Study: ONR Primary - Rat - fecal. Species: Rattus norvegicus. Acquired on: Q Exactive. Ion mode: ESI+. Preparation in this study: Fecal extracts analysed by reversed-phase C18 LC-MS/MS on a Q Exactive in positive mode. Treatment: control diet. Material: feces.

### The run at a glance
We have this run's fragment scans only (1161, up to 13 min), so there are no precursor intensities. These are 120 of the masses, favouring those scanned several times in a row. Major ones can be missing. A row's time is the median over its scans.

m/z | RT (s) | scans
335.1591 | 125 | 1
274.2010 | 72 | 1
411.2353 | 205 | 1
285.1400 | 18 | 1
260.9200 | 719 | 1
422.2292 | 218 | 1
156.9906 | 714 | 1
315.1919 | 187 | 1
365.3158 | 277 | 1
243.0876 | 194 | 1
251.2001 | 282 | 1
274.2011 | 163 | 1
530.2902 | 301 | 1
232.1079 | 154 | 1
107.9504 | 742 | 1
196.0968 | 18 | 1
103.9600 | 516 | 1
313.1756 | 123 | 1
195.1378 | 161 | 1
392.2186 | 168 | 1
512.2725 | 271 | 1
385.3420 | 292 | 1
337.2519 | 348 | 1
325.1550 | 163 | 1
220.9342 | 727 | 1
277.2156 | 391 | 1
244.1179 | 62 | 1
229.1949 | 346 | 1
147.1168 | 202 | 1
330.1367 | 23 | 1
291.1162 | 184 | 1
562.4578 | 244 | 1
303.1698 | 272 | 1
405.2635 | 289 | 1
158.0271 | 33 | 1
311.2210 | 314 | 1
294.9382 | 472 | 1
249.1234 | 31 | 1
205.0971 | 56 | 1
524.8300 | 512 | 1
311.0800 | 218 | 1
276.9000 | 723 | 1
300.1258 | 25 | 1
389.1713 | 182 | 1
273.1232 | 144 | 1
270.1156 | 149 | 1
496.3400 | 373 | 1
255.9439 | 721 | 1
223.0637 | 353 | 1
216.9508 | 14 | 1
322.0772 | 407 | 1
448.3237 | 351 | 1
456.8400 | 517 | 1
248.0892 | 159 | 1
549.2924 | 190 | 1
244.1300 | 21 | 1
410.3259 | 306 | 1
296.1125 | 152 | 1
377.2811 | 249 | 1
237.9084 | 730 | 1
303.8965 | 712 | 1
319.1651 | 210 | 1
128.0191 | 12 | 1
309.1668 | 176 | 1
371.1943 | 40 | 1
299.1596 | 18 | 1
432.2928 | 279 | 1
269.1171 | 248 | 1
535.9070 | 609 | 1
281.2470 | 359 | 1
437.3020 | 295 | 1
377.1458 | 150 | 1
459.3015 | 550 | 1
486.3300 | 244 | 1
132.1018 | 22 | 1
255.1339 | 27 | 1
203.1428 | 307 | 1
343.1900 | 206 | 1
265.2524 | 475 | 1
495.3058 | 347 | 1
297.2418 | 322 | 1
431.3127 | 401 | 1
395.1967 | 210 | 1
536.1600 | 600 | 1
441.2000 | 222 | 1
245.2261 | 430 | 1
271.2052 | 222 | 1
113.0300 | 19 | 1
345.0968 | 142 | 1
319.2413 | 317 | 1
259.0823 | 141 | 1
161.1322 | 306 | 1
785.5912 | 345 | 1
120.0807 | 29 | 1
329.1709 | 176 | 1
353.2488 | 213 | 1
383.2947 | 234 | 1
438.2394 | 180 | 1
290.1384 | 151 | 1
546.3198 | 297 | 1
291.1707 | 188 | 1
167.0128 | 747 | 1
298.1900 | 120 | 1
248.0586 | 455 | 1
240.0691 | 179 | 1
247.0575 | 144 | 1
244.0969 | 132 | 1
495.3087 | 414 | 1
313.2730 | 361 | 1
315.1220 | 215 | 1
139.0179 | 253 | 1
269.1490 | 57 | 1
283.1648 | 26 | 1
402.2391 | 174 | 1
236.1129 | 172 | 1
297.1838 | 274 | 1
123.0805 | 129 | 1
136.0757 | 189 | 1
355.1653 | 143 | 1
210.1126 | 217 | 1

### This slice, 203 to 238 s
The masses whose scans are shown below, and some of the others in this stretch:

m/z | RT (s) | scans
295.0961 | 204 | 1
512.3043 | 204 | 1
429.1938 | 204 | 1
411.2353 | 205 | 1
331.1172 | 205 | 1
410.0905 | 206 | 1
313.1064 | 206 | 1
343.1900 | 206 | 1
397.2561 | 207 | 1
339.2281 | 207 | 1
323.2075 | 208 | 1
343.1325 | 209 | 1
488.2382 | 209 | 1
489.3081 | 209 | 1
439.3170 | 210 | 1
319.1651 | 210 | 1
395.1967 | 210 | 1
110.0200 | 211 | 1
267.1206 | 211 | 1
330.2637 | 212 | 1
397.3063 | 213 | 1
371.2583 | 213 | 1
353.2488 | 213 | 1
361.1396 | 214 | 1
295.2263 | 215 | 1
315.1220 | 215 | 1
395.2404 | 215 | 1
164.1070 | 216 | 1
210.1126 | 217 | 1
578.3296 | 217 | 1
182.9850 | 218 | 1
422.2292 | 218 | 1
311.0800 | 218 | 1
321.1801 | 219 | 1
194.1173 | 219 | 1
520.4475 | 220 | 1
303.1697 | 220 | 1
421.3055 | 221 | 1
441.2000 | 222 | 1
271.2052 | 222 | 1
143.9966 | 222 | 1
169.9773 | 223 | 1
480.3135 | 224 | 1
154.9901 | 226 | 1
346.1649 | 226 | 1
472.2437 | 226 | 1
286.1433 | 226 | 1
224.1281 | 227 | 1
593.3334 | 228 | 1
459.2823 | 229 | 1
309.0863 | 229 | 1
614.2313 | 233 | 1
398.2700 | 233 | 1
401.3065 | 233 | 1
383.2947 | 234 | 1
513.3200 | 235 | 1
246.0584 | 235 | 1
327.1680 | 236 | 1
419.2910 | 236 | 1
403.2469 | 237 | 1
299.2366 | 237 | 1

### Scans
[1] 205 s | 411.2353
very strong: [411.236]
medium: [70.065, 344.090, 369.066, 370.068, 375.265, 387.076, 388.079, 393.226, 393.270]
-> Precursor loses H2O to 393.226. Low-mass fragments fit 70.065 C4H8N+. Commonly read as 70.065 (proline immonium), though other structures fit.

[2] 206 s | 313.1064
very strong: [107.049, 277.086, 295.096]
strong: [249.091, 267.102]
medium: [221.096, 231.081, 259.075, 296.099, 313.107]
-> Precursor loses H2O to 295.096, 2 H2O to 277.086, CH2O2 to 267.102, CH2O2 + H2O to 249.091. Assigned product ions: 295.096 C18H15O4+, 107.049 C7H7O+. Ion C18H17O5+, likely [M+H]+ of C18H16O5; structure open.

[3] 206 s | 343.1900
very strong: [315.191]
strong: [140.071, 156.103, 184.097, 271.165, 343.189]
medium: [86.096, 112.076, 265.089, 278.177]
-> Tentative composition C21H27O4+. This ion alone may not settle the call. Some main peaks are unassigned, so the spectrum may be mixed.

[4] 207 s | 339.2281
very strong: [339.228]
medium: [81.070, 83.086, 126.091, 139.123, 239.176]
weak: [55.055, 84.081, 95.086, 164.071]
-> Assigned product ions: 239.176 C13H23N2O2+, 139.123 C8H15N2+, 126.091 C7H12NO+, 83.086 C6H11+. Ion C18H31N2O4+, likely [M+H]+ of C18H30N2O4; structure open.

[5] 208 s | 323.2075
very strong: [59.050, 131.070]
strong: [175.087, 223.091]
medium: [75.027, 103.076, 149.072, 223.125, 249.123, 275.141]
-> Low-mass fragments fit 131.070 C6H11O3+, 103.076 C5H11O2+, 59.050 C3H7O+. Formula candidates: C16H27N4O3+, score 0.30.

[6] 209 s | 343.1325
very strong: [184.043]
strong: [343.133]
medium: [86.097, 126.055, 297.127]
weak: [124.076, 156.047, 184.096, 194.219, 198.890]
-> Precursor loses CH2O2 to 297.127. Tentative composition C15H23N2O5S+.

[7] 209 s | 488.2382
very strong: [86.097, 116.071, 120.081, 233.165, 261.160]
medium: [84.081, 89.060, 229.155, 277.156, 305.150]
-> Low-mass fragments fit 120.081 C8H10N+, 116.071 C5H10NO2+, 89.060 C4H9O2+, 86.097 C5H12N+, 84.081 C5H10N+. Commonly read as 120.081 (phenylalanine immonium), 86.097 (leucine or isoleucine immonium), though other structures fit. Formula candidates: C25H34N3O7+, score 0.42.

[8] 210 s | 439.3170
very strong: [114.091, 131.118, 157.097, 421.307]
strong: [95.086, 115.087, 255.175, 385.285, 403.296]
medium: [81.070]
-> Precursor loses H2O to 421.307, 2 H2O to 403.296, 3 H2O to 385.285. Ion C24H43N2O5+, likely [M+H]+ of C24H42N2O5; structure open.

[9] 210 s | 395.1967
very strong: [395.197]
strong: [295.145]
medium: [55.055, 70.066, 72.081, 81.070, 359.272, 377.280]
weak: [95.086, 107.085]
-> Tentative composition C23H27N2O4+. This ion alone may not settle the call.

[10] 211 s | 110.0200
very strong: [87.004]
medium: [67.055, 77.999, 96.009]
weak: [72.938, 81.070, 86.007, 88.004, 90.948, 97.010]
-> Reads as inorganic or metal-containing ion. A better scan would help confirm this.

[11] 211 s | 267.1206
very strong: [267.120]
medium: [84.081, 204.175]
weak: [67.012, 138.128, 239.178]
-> Low-mass fragments fit 84.081 C5H10N+. Commonly read as 84.081 (lysine or pipecolate immonium), though other structures fit.

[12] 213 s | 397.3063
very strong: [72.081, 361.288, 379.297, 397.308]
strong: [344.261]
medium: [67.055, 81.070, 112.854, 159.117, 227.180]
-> Precursor loses H2O to 379.297. Ion C22H41N2O4+, likely [M+H]+ of C22H40N2O4; structure open.
Structure candidates for C22H40N2O4 [M+H]+, most likely first:
- CCCCCC(O)C=CC1C(O)CC(=O)C1CCCCC(=O)NCCCCN (in silico) (0.13)
- none of these (0.87)

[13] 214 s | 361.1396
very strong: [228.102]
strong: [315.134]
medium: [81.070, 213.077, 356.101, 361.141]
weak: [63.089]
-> Precursor loses CH2O2 to 315.134. Tentative composition C18H21N2O6+.

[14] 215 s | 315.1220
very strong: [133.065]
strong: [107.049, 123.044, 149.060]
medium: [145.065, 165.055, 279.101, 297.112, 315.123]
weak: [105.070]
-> Precursor loses H2O to 297.112, 2 H2O to 279.101. Ion C18H19O5+, likely [M+H]+ of C18H18O5; structure open. Likely class: Furanoid lignans.
Structure candidates for C18H18O5 [M+H]+, most likely first:
- 5-Hydroxyenterolactone, O=C1OCC(Cc2cccc(O)c2)C1Cc1cc(O)cc(O)c1 (0.26)
- 4'-Hydroxyenterolactone, O=C1OCC(Cc2ccc(O)c(O)c2)C1Cc1cccc(O)c1 (0.10)
- 4-Hydroxyenterolactone, O=C1OCC(Cc2cccc(O)c2)C1Cc1ccc(O)c(O)c1 (0.08)
- 6'-Hydroxyenterolactone, O=C1OCC(Cc2cc(O)ccc2O)C1Cc1cccc(O)c1 (0.04)
- 6-Hydroxyenterolactone, O=C1OCC(Cc2cccc(O)c2)C1Cc1cc(O)ccc1O (0.04)
- none of these (0.48)

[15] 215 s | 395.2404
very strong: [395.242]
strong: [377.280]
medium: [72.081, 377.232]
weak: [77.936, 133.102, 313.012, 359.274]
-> Low-mass fragments fit 133.102 C10H13+, 72.081 C4H10N+.

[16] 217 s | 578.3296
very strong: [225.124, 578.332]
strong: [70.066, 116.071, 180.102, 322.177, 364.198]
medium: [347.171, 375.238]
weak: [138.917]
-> Low-mass fragments fit 116.071 C5H10NO2+, 70.066 C4H8N+. Commonly read as 70.066 (proline immonium), though other structures fit.

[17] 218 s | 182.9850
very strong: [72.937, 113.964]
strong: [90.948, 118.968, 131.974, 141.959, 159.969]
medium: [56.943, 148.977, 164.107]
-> Reads as inorganic or metal-containing ion.

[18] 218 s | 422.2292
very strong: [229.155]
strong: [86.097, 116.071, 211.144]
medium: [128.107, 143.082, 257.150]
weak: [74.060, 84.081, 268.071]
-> Ion C21H32N3O6+, likely [M+H]+ of C21H31N3O6; structure open. Likely class: Carboxylic acids and derivatives.

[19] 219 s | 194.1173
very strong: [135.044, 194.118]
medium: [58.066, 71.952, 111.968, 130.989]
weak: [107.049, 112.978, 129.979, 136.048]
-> Precursor loses C3H9N to 135.044. Fragment formulas: 135.044 C8H7O2+, 58.066 C3H8N+. Ion C11H16NO2+, likely [M]+ of C11H16NO2; structure open.
Structure candidates for C11H16NO2 [M]+, most likely first:
- (4-carboxyphenyl)methyl-trimethylazanium, C[N+](C)(C)Cc1ccc(C(=O)O)cc1 (0.48)
- (3-carboxyphenyl)methyl-trimethylazanium, C[N+](C)(C)Cc1cccc(C(=O)O)c1 (0.03)
- none of these (0.49)

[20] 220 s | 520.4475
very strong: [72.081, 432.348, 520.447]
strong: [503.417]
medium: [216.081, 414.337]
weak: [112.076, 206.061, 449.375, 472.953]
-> Assigned ions: 432.348 C27H46NO3+, 112.076 C6H10NO+, 72.081 C4H10N+. Ion C31H58N3O3+, likely [M+H]+ of C31H57N3O3; structure open. Likely class: Steroids and steroid derivatives.
Structure candidates for C31H57N3O3 [M+H]+, most likely first:
- CC(CCC(=O)NCCCNCCCCN)C1CCC2C3CC(O)C4CC(O)CCC4(C)C3CCC12C (in silico) (0.13)
- CC(CCC(=O)NCCCCNCCCN)C1CCC2C3CCC4CC(O)CCC4(C)C3CC(O)C12C (in silico) (0.06)
- CC(CCC(=O)NCCCNCCCCN)C1CCC2C3C(O)CC4CC(O)CCC4(C)C3CCC12C (in silico) (0.03)
- none of these (0.78)

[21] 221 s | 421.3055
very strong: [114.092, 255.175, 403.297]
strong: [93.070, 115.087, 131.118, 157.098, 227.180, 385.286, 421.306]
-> Precursor loses H2O to 403.297, 2 H2O to 385.286. Formula candidates: C24H41N2O4+, score 0.92. If right, neutral C24H40N2O4, [M+H]+. Under C24H41N2O4+: assigned ions: 403.297 C24H39N2O3+, 131.118 C6H15N2O+, 114.092 C6H12NO+.

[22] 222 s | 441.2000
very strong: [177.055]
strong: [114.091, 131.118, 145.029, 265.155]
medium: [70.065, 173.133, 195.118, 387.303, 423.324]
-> Ion C24H29N2O6+, likely [M+H]+ of C24H28N2O6; structure open.

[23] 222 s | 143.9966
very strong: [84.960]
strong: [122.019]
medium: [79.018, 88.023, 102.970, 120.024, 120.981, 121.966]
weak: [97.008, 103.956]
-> Reads as inorganic or metal-containing ion. A better scan would help confirm this.

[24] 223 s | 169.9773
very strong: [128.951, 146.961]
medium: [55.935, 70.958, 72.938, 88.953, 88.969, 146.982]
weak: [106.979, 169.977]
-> Reads as inorganic or metal-containing ion.

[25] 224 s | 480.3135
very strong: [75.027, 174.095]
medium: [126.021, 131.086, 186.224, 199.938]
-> Tentatively CSCCNC(=O)CCC(C)C1CCC2C3C(=O)CC4CC(O)CCC4(C)C3CC(O)C12C (C27H45NO4S, [M+H]+).
Structure candidates for C27H45NO4S [M+H]+, most likely first:
- CSCCNC(=O)CCC(C)C1CCC2C3C(=O)CC4CC(O)CCC4(C)C3CC(O)C12C (0.52)
- none of these (0.48)

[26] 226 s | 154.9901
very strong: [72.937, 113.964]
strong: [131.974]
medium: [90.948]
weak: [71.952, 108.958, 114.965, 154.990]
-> Reads as inorganic or metal-containing ion.

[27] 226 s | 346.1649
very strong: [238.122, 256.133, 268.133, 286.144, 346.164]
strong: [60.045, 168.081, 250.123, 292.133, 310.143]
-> Ion C19H24NO5+, likely [M+H]+ of C19H23NO5; structure open.

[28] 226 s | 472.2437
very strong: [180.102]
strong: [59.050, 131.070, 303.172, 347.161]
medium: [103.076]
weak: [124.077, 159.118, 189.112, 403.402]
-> The ion is C25H34N3O6+. A better scan would help confirm this.

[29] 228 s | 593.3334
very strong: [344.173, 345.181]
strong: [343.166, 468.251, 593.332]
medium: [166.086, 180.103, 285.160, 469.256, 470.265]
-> Ion C33H45N4O6+, likely [M+H]+ of C33H44N4O6; structure open.
Structure candidates for C33H44N4O6 [M+H]+, most likely first:
- CCC1=C(C)C(=O)NC1CC1=NC(=Cc2[nH]c(CC3NC(=O)C(CC)C3C)c(C)c2CCC(=O)O)C(CCC(=O)O)=C1C (in silico) (0.12)
- CCC=C(C)C(Cc1[nH]c(C=C2N=C(CC3NC(=O)C(C)=C3CC)C(C)=C2CCC(=O)O)c(CCC(=O)O)c1C)NC=O (0.04)
- none of these (0.84)

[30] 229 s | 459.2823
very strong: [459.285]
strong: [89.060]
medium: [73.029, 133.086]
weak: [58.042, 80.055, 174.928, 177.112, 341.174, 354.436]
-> Low-mass fragments fit 133.086 C6H13O3+, 89.060 C4H9O2+, 73.029 C3H5O2+. Commonly read as 133.086 (polyethylene glycol unit), 89.060 (polyethylene glycol unit), though other structures fit. Formula candidates: C24H40N2NaO5+, score 0.10.

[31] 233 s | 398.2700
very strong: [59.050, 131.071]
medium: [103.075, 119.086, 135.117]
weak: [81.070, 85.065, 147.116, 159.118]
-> Low-mass fragments fit 135.117 C10H15+, 131.071 C6H11O3+, 119.086 C9H11+, 103.075 C5H11O2+, 59.050 C3H7O+. Formula candidates: C25H36NO3+, score 0.46.

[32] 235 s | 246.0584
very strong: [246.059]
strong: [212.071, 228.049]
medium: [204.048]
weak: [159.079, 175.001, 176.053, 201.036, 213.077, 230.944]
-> Peaks explained: 228.049 C13H10NOS+, 212.071 C13H10NO2+, 204.048 C11H10NOS+, 176.053 C10H10NS+. Ion C13H12NO2S+, likely [M+H]+ of C13H11NO2S; structure open.

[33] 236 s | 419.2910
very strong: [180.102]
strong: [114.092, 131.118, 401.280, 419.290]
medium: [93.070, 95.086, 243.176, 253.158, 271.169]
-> Assigned ions: 180.102 C10H14NO2+, 114.092 C6H12NO+. The ion is C24H39N2O4+.

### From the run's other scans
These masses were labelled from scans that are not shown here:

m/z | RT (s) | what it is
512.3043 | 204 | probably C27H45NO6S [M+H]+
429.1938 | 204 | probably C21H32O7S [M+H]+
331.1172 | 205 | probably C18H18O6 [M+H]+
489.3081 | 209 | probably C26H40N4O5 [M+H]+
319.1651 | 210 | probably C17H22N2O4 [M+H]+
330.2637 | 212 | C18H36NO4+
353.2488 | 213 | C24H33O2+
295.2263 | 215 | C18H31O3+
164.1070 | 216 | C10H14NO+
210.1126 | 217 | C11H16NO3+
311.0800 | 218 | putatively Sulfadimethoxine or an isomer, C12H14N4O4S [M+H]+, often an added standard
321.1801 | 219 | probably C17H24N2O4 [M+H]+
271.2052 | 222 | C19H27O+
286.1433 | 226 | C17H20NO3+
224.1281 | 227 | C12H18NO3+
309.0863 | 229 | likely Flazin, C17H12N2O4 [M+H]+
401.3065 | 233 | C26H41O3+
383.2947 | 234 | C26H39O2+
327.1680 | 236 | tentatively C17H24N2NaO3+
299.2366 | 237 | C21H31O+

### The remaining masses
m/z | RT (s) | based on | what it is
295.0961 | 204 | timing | probably [M+H-2H2O]+ of the molecule that gives 331.1172 (C18H18O6)
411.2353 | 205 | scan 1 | no label
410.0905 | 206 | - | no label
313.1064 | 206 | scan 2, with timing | probably [M+H-H2O]+ of the molecule that gives 331.1172 (C18H18O6)
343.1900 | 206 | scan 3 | tentatively C21H27O4+ (the spectrum may be mixed)
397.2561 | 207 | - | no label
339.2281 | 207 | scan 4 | probably C18H30N2O4 [M+H]+
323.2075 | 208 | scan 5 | no label
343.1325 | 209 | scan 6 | tentatively C15H23N2O5S+
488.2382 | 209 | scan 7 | no label
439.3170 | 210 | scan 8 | probably C24H42N2O5 [M+H]+
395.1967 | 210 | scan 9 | tentatively C23H27N2O4+
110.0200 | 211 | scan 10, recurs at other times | probably an inorganic or metal-containing ion (perhaps background, or a peak's tail)
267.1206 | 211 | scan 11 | no label
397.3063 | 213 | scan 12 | probably C22H40N2O4 [M+H]+
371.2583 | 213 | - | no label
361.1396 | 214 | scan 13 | tentatively C18H21N2O6+
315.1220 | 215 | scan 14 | probably C18H18O5 [M+H]+
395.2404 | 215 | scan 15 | no label
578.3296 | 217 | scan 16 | no label
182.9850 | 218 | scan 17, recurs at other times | probably an inorganic or metal-containing ion (perhaps background, or a peak's tail)
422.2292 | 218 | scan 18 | probably C21H31N3O6 [M+H]+
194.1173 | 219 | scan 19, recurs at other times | probably C11H16NO2 [M]+ (perhaps background, or a peak's tail)
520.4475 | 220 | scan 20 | probably C31H57N3O3 [M+H]+
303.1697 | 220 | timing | probably [M+H-H2O]+ of the molecule that gives 321.1801 (C17H24N2O4)
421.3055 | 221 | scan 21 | no label
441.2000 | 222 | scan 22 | probably C24H28N2O6 [M+H]+
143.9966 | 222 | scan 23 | probably an inorganic or metal-containing ion
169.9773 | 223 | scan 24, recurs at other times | probably an inorganic or metal-containing ion (perhaps background, or a peak's tail)
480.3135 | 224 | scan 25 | tentatively CSCCNC(=O)CCC(C)C1CCC2C3C(=O)CC4CC(O)CCC4(C)C3CC(O)C12C, C27H45NO4S [M+H]+
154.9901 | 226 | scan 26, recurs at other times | probably an inorganic or metal-containing ion (perhaps background, or a peak's tail)
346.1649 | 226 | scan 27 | probably C19H23NO5 [M+H]+
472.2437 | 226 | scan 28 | probably C25H34N3O6+
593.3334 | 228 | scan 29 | probably C33H44N4O6 [M+H]+
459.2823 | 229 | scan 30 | no label
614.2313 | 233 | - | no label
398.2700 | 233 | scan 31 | no label
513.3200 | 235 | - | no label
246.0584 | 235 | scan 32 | probably C13H11NO2S [M+H]+
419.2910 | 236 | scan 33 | C24H39N2O4+
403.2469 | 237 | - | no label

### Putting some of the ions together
- At 205 s, 3 masses probably come from one molecule, C18H18O6: 331.1172 [M+H]+, 313.1064 [M+H-H2O]+ and 295.0961 [M+H-2H2O]+.
- At 219 s, 2 masses probably come from one molecule, C17H24N2O4: 321.1801 [M+H]+ and 303.1697 [M+H-H2O]+.